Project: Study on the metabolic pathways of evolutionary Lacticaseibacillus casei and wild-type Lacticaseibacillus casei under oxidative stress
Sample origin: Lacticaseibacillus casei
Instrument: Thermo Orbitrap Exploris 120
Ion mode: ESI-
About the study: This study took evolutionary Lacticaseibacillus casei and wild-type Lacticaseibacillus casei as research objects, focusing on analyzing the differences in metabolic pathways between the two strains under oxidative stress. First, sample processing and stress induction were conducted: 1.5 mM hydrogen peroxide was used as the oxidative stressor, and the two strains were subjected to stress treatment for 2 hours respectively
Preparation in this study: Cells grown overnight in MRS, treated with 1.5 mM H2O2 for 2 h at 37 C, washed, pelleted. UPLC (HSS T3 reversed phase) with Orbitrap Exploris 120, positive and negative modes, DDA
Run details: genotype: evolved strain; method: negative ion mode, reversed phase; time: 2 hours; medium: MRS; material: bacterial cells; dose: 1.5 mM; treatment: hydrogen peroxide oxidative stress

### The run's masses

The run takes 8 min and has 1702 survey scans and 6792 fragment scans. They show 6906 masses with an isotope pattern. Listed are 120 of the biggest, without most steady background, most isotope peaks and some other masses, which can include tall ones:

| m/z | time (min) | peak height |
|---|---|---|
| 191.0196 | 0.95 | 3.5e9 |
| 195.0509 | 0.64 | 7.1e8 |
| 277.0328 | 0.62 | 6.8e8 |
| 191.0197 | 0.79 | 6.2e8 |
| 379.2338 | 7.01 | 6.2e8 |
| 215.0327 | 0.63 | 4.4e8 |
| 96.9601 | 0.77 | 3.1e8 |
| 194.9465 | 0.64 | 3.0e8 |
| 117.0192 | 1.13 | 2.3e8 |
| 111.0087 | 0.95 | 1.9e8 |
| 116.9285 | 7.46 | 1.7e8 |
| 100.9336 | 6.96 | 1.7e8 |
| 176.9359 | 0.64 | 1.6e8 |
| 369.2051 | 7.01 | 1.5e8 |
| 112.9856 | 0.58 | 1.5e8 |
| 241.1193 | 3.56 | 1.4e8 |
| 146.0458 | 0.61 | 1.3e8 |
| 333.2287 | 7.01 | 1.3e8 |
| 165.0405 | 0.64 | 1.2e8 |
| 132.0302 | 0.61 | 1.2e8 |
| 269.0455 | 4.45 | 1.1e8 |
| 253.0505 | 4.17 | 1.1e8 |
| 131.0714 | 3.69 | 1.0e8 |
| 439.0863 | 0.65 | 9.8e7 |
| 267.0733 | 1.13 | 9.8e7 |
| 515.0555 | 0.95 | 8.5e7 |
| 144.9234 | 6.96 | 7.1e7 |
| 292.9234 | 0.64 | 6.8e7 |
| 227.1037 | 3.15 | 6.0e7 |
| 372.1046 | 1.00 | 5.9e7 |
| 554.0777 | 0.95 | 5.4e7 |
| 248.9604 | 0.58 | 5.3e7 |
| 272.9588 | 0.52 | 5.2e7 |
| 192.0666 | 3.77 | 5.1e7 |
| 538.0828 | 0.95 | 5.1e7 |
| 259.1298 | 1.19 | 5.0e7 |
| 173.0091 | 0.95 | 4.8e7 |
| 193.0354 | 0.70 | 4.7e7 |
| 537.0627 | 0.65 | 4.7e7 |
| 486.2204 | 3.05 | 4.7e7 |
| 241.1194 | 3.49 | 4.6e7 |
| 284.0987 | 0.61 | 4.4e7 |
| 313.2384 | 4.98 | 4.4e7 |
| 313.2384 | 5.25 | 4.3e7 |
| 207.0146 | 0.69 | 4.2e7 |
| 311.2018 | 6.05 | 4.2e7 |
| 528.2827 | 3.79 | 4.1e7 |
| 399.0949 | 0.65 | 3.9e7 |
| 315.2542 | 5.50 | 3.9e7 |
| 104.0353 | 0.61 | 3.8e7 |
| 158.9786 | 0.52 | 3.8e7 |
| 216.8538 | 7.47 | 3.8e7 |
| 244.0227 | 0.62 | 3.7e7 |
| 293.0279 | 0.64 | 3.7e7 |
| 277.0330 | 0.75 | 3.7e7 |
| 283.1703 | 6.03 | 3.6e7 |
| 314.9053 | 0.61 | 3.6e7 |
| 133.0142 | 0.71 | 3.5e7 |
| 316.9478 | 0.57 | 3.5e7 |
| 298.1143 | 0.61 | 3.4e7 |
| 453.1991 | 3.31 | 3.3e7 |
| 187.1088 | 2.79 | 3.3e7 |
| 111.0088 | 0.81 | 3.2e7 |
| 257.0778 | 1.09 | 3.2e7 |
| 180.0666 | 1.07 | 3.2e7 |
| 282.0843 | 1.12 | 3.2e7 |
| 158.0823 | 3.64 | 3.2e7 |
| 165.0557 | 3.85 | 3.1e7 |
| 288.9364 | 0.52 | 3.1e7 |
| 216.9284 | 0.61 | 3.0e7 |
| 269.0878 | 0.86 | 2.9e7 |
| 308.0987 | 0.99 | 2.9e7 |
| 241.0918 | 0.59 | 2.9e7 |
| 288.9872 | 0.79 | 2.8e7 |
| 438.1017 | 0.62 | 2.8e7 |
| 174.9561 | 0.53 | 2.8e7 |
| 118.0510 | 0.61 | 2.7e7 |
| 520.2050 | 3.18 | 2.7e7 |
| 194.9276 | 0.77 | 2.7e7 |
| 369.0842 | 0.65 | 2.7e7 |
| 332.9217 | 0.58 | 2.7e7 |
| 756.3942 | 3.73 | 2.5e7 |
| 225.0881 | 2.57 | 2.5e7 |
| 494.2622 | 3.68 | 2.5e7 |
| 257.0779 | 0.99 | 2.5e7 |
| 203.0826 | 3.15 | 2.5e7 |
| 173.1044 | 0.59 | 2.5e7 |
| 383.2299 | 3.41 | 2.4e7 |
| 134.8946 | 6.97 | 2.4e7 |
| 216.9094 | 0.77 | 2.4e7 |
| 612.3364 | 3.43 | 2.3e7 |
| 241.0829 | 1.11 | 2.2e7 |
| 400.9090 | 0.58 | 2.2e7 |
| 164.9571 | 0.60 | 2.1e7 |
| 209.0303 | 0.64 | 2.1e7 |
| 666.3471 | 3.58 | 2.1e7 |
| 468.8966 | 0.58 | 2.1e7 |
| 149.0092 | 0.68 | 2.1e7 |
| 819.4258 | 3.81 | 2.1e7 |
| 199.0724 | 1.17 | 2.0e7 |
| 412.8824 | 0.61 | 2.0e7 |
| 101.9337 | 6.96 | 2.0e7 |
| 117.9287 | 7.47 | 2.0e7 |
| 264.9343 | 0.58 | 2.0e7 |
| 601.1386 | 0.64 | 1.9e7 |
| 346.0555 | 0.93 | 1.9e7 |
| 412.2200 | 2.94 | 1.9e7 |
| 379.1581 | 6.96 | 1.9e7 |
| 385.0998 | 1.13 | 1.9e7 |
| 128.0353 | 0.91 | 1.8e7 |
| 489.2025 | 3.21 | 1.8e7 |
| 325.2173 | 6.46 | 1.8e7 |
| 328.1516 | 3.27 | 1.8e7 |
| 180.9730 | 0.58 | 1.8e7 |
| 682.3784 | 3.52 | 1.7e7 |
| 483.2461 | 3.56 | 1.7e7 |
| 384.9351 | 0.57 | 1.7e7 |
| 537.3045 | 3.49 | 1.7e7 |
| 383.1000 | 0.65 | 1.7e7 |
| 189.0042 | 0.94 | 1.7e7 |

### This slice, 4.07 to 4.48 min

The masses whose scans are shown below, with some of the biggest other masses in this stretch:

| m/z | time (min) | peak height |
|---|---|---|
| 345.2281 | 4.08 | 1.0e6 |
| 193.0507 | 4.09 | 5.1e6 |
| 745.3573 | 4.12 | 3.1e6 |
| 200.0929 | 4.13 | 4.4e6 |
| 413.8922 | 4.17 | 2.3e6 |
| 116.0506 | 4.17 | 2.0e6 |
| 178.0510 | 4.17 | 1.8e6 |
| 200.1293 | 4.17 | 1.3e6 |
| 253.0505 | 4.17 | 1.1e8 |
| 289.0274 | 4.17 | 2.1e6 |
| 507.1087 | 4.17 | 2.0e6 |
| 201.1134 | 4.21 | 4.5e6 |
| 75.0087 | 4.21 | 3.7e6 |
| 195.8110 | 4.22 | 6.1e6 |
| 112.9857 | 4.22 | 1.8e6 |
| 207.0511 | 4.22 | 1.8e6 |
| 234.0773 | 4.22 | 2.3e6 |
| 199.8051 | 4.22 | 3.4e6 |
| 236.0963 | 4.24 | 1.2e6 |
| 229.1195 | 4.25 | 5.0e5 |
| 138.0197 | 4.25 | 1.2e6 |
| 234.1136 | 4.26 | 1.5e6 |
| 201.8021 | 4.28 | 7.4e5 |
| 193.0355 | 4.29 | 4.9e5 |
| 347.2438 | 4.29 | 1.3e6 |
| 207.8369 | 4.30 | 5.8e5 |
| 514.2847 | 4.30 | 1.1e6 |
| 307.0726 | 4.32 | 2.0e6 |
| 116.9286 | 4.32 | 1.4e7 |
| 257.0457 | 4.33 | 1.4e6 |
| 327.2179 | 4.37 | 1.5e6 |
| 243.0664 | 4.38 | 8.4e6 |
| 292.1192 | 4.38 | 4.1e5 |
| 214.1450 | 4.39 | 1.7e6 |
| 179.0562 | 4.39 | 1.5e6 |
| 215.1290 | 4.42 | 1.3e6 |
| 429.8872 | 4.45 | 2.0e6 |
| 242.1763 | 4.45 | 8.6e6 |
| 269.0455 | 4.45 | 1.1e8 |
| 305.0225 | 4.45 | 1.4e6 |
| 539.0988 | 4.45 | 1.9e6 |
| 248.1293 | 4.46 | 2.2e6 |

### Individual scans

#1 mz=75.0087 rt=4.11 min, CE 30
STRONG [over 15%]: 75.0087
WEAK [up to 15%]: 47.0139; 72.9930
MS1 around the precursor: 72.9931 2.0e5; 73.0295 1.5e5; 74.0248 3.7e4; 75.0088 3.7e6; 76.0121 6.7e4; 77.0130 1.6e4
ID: Ion formula C2H3O3-; adduct and structure open. Possibly formed in the source.

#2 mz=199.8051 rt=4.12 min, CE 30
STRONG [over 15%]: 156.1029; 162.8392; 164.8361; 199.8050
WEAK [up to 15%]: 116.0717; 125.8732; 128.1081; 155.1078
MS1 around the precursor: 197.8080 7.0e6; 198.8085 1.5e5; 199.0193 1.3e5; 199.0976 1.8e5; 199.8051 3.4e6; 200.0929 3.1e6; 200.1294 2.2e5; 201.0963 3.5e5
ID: Reads as inorganic or metal-containing ion. A better scan would help confirm this. Estimated probability 0.78. The spectrum may be mixed.

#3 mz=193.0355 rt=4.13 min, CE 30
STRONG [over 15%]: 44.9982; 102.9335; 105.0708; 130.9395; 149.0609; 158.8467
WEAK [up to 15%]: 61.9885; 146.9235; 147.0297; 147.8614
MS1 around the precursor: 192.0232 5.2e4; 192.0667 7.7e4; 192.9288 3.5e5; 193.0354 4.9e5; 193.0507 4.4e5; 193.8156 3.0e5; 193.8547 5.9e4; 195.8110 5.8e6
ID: Tentative composition C6H9O7-. Much of the strong signal is not assigned to this ion. The spectrum may be mixed.

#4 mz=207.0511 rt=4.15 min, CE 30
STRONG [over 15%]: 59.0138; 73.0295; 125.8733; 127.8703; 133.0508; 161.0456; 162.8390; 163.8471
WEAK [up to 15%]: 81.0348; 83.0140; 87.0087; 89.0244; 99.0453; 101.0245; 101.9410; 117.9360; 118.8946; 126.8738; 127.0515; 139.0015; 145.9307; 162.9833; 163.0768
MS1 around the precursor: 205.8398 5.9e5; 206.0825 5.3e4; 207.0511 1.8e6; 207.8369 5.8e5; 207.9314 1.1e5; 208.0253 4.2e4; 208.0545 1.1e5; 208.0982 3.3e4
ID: Ion formula C7H11O7-; adduct and structure open. Much of the strong signal is not assigned to this ion.

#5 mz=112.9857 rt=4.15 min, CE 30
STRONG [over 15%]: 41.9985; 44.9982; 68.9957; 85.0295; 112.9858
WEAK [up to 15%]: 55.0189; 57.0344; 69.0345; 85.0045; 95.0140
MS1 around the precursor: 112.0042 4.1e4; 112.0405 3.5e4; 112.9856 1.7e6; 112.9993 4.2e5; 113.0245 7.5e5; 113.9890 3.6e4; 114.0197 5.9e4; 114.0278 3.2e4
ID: Ion formula C2F3O2-; adduct and structure open. Much of the strong signal is not assigned to this ion.

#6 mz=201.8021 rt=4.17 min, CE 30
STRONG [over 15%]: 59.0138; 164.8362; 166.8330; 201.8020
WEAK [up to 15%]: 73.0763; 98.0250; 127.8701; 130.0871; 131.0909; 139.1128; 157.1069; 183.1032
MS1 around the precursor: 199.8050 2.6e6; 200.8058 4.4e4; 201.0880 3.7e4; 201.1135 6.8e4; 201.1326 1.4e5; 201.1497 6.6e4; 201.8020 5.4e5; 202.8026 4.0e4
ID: Reads as inorganic or metal-containing ion. Estimated probability 0.80.

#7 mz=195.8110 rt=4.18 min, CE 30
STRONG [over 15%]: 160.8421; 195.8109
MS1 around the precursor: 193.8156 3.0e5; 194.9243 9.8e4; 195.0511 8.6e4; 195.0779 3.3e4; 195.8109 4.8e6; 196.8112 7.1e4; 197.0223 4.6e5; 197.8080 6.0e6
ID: Reads as inorganic or metal-containing ion. Estimated probability 0.80.

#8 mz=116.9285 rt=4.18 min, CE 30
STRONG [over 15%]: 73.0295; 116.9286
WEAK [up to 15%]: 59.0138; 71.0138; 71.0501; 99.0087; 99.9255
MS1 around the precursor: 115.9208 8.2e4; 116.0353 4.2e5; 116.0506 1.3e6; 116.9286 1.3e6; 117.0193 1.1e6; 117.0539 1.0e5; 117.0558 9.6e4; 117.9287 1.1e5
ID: No confident formula. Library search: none. The spectrum may be mixed.

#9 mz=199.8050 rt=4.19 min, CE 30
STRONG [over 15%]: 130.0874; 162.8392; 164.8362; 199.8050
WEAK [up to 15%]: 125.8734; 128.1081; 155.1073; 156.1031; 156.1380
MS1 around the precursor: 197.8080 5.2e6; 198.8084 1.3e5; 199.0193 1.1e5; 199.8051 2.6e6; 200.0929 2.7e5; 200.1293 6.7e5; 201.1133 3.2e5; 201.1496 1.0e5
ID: Reads as inorganic or metal-containing ion. A better scan would help confirm this. Estimated probability 0.78.

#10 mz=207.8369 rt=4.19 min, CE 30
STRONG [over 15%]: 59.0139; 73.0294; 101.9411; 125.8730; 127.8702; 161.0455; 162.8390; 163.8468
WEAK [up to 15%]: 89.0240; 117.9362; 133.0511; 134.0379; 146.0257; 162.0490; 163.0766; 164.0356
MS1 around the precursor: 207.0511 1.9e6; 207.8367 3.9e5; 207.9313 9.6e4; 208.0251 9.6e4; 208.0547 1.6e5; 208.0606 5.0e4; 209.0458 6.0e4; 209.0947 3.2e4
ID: Reads as inorganic or metal-containing ion. Estimated probability 0.80. The spectrum may be mixed.

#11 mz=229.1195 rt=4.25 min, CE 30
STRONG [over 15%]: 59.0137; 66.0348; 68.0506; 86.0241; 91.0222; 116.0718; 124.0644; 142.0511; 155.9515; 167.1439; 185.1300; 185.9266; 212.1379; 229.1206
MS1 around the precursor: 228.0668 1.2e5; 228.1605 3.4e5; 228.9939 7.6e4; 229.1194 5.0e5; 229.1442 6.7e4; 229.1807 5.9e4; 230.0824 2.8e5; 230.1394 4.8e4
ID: C10H17N2O4-; most likely C10H18N2O4 as [M-H]-. No structure assigned. Estimated probability 0.85. Likely class: Carboxylic acids and derivatives.
Assigned peaks: 59.0137 C2H3O2- | 66.0348 C4H4N- | 68.0506 C4H6N- | 86.0241 C3H4NO2- | 116.0718 C5H10NO2- | 124.0644 C6H8N2O-• | 142.0511 C6H8NO3- loss of C4H9NO | 185.1300 C9H17N2O2- loss of CO2 | 229.1206 precursor

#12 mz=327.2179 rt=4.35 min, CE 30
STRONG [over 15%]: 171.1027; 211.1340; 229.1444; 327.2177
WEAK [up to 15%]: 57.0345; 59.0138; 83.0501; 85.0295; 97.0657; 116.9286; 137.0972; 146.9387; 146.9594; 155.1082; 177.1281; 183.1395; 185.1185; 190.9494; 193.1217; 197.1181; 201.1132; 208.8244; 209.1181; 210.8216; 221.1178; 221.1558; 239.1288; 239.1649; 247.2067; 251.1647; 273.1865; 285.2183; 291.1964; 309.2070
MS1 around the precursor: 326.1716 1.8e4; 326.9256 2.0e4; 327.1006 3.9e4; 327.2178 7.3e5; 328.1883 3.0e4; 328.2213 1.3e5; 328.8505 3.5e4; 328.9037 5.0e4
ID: Tentative: FA 18:2;O3 (C18H32O5, [M-H]-). Compound class: fatty acid.
Assigned peaks: 85.0295 C4H5O2- | 97.0657 C6H9O- | 137.0972 C9H13O- | 171.1027 C9H15O3- | 177.1281 C12H17O- | 183.1395 C11H19O2- | 185.1185 C10H17O3- | 209.1181 C12H17O3- | 211.1340 C12H19O3- | 229.1444 C12H21O4- loss of C6H10O | 239.1288 C13H19O4- loss of C5H12O | 291.1964 C18H27O3- loss of 2 H2O | 327.2177 precursor

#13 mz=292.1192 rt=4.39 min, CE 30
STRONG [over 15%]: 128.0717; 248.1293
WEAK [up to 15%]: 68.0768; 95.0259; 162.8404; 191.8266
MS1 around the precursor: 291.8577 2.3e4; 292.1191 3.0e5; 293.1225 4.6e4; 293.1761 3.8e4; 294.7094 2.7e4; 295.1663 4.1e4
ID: C15H18NO5-; most likely C15H19NO5 as [M-H]-. No structure assigned. Estimated probability 0.84.
Assigned peaks: 128.0717 C6H10NO2- | 248.1293 C14H18NO3- loss of CO2

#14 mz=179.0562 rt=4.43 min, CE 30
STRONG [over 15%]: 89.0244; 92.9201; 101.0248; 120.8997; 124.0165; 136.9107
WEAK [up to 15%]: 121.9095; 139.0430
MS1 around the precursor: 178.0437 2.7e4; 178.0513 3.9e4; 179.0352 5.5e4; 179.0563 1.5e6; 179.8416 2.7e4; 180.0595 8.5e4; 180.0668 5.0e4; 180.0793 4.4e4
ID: Tentative composition C6H11O6-. Much of the strong signal is not assigned to this ion.

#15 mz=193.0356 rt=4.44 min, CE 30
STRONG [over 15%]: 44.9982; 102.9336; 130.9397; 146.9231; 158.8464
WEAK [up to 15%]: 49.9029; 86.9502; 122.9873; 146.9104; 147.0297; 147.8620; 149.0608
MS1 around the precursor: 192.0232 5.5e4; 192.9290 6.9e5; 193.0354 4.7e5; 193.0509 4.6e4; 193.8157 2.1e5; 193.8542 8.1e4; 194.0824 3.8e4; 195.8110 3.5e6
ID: Tentative composition C6H9O7-. The call may need more than this one scan. Much of the strong signal is not assigned to this ion. The spectrum may be mixed.

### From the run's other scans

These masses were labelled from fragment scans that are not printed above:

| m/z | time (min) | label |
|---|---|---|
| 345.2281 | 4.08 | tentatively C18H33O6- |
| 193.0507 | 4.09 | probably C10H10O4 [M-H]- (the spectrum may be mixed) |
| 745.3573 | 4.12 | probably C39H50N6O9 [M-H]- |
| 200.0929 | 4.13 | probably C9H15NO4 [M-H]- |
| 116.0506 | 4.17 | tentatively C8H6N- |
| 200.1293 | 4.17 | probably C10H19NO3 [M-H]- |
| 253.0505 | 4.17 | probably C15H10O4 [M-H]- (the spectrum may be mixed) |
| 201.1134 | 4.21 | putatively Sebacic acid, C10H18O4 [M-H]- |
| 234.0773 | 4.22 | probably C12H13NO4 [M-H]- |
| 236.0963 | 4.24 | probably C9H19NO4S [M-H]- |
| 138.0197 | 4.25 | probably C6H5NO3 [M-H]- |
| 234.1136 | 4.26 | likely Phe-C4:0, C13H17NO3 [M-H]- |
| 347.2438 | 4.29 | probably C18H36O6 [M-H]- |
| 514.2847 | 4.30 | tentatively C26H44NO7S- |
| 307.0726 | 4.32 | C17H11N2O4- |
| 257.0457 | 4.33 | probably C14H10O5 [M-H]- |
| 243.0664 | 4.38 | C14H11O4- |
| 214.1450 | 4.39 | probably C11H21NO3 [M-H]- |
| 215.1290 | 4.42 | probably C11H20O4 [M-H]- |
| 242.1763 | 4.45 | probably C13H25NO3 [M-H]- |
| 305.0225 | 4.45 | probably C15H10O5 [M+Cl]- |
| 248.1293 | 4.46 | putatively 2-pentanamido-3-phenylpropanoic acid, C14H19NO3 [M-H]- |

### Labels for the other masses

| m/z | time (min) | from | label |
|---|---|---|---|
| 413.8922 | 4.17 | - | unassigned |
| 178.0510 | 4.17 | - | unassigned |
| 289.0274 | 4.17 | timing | probably [M+Cl]- of the molecule that gives 253.0505 (C15H10O4) |
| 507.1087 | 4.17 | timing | probably [2M-H]- of the molecule that gives 253.0505 (C15H10O4) |
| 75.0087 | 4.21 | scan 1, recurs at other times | probably C2H3O3- (perhaps background, or a peak's tail) |
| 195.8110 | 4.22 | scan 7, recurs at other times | probably an inorganic or metal-containing ion (perhaps background, or a peak's tail) |
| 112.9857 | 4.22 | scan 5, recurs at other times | probably C2F3O2- (the spectrum may be mixed) (perhaps background, or a peak's tail) |
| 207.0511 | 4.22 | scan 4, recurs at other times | probably C7H11O7- (the spectrum may be mixed) (perhaps background, or a peak's tail) |
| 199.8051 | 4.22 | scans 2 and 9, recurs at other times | probably an inorganic or metal-containing ion (perhaps background, or a peak's tail) |
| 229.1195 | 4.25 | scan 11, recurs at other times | probably C10H18N2O4 [M-H]- (perhaps background, or a peak's tail) |
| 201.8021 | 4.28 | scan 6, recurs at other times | probably an inorganic or metal-containing ion (perhaps background, or a peak's tail) |
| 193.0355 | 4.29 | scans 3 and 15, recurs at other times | tentatively C6H9O7- (the spectrum may be mixed) (perhaps background, or a peak's tail) |
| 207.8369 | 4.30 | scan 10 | probably an inorganic or metal-containing ion |
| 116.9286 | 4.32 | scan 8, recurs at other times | unassigned (perhaps background, or a peak's tail) |
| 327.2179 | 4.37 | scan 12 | tentatively FA 18:2;O3 or an isomer, C18H32O5 [M-H]- |
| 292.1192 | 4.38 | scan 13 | probably C15H19NO5 [M-H]- |
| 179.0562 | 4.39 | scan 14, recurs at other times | tentatively C6H11O6- (the spectrum may be mixed) (perhaps background, or a peak's tail) |
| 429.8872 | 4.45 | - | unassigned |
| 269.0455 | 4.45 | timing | probably [M-H]- of the molecule that gives 305.0225 (C15H10O5) |
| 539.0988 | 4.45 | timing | probably [2M-H]- of the molecule that gives 305.0225 (C15H10O5) |

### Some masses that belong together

- At 4.17 min, 3 masses probably come from one molecule, C15H10O4: 253.0505 [M-H]-, 289.0274 [M+Cl]- and 507.1087 [2M-H]-.
- At 4.45 min, 3 masses probably come from one molecule, C15H10O5: 305.0225 [M+Cl]-, 269.0455 [M-H]- and 539.0988 [2M-H]-.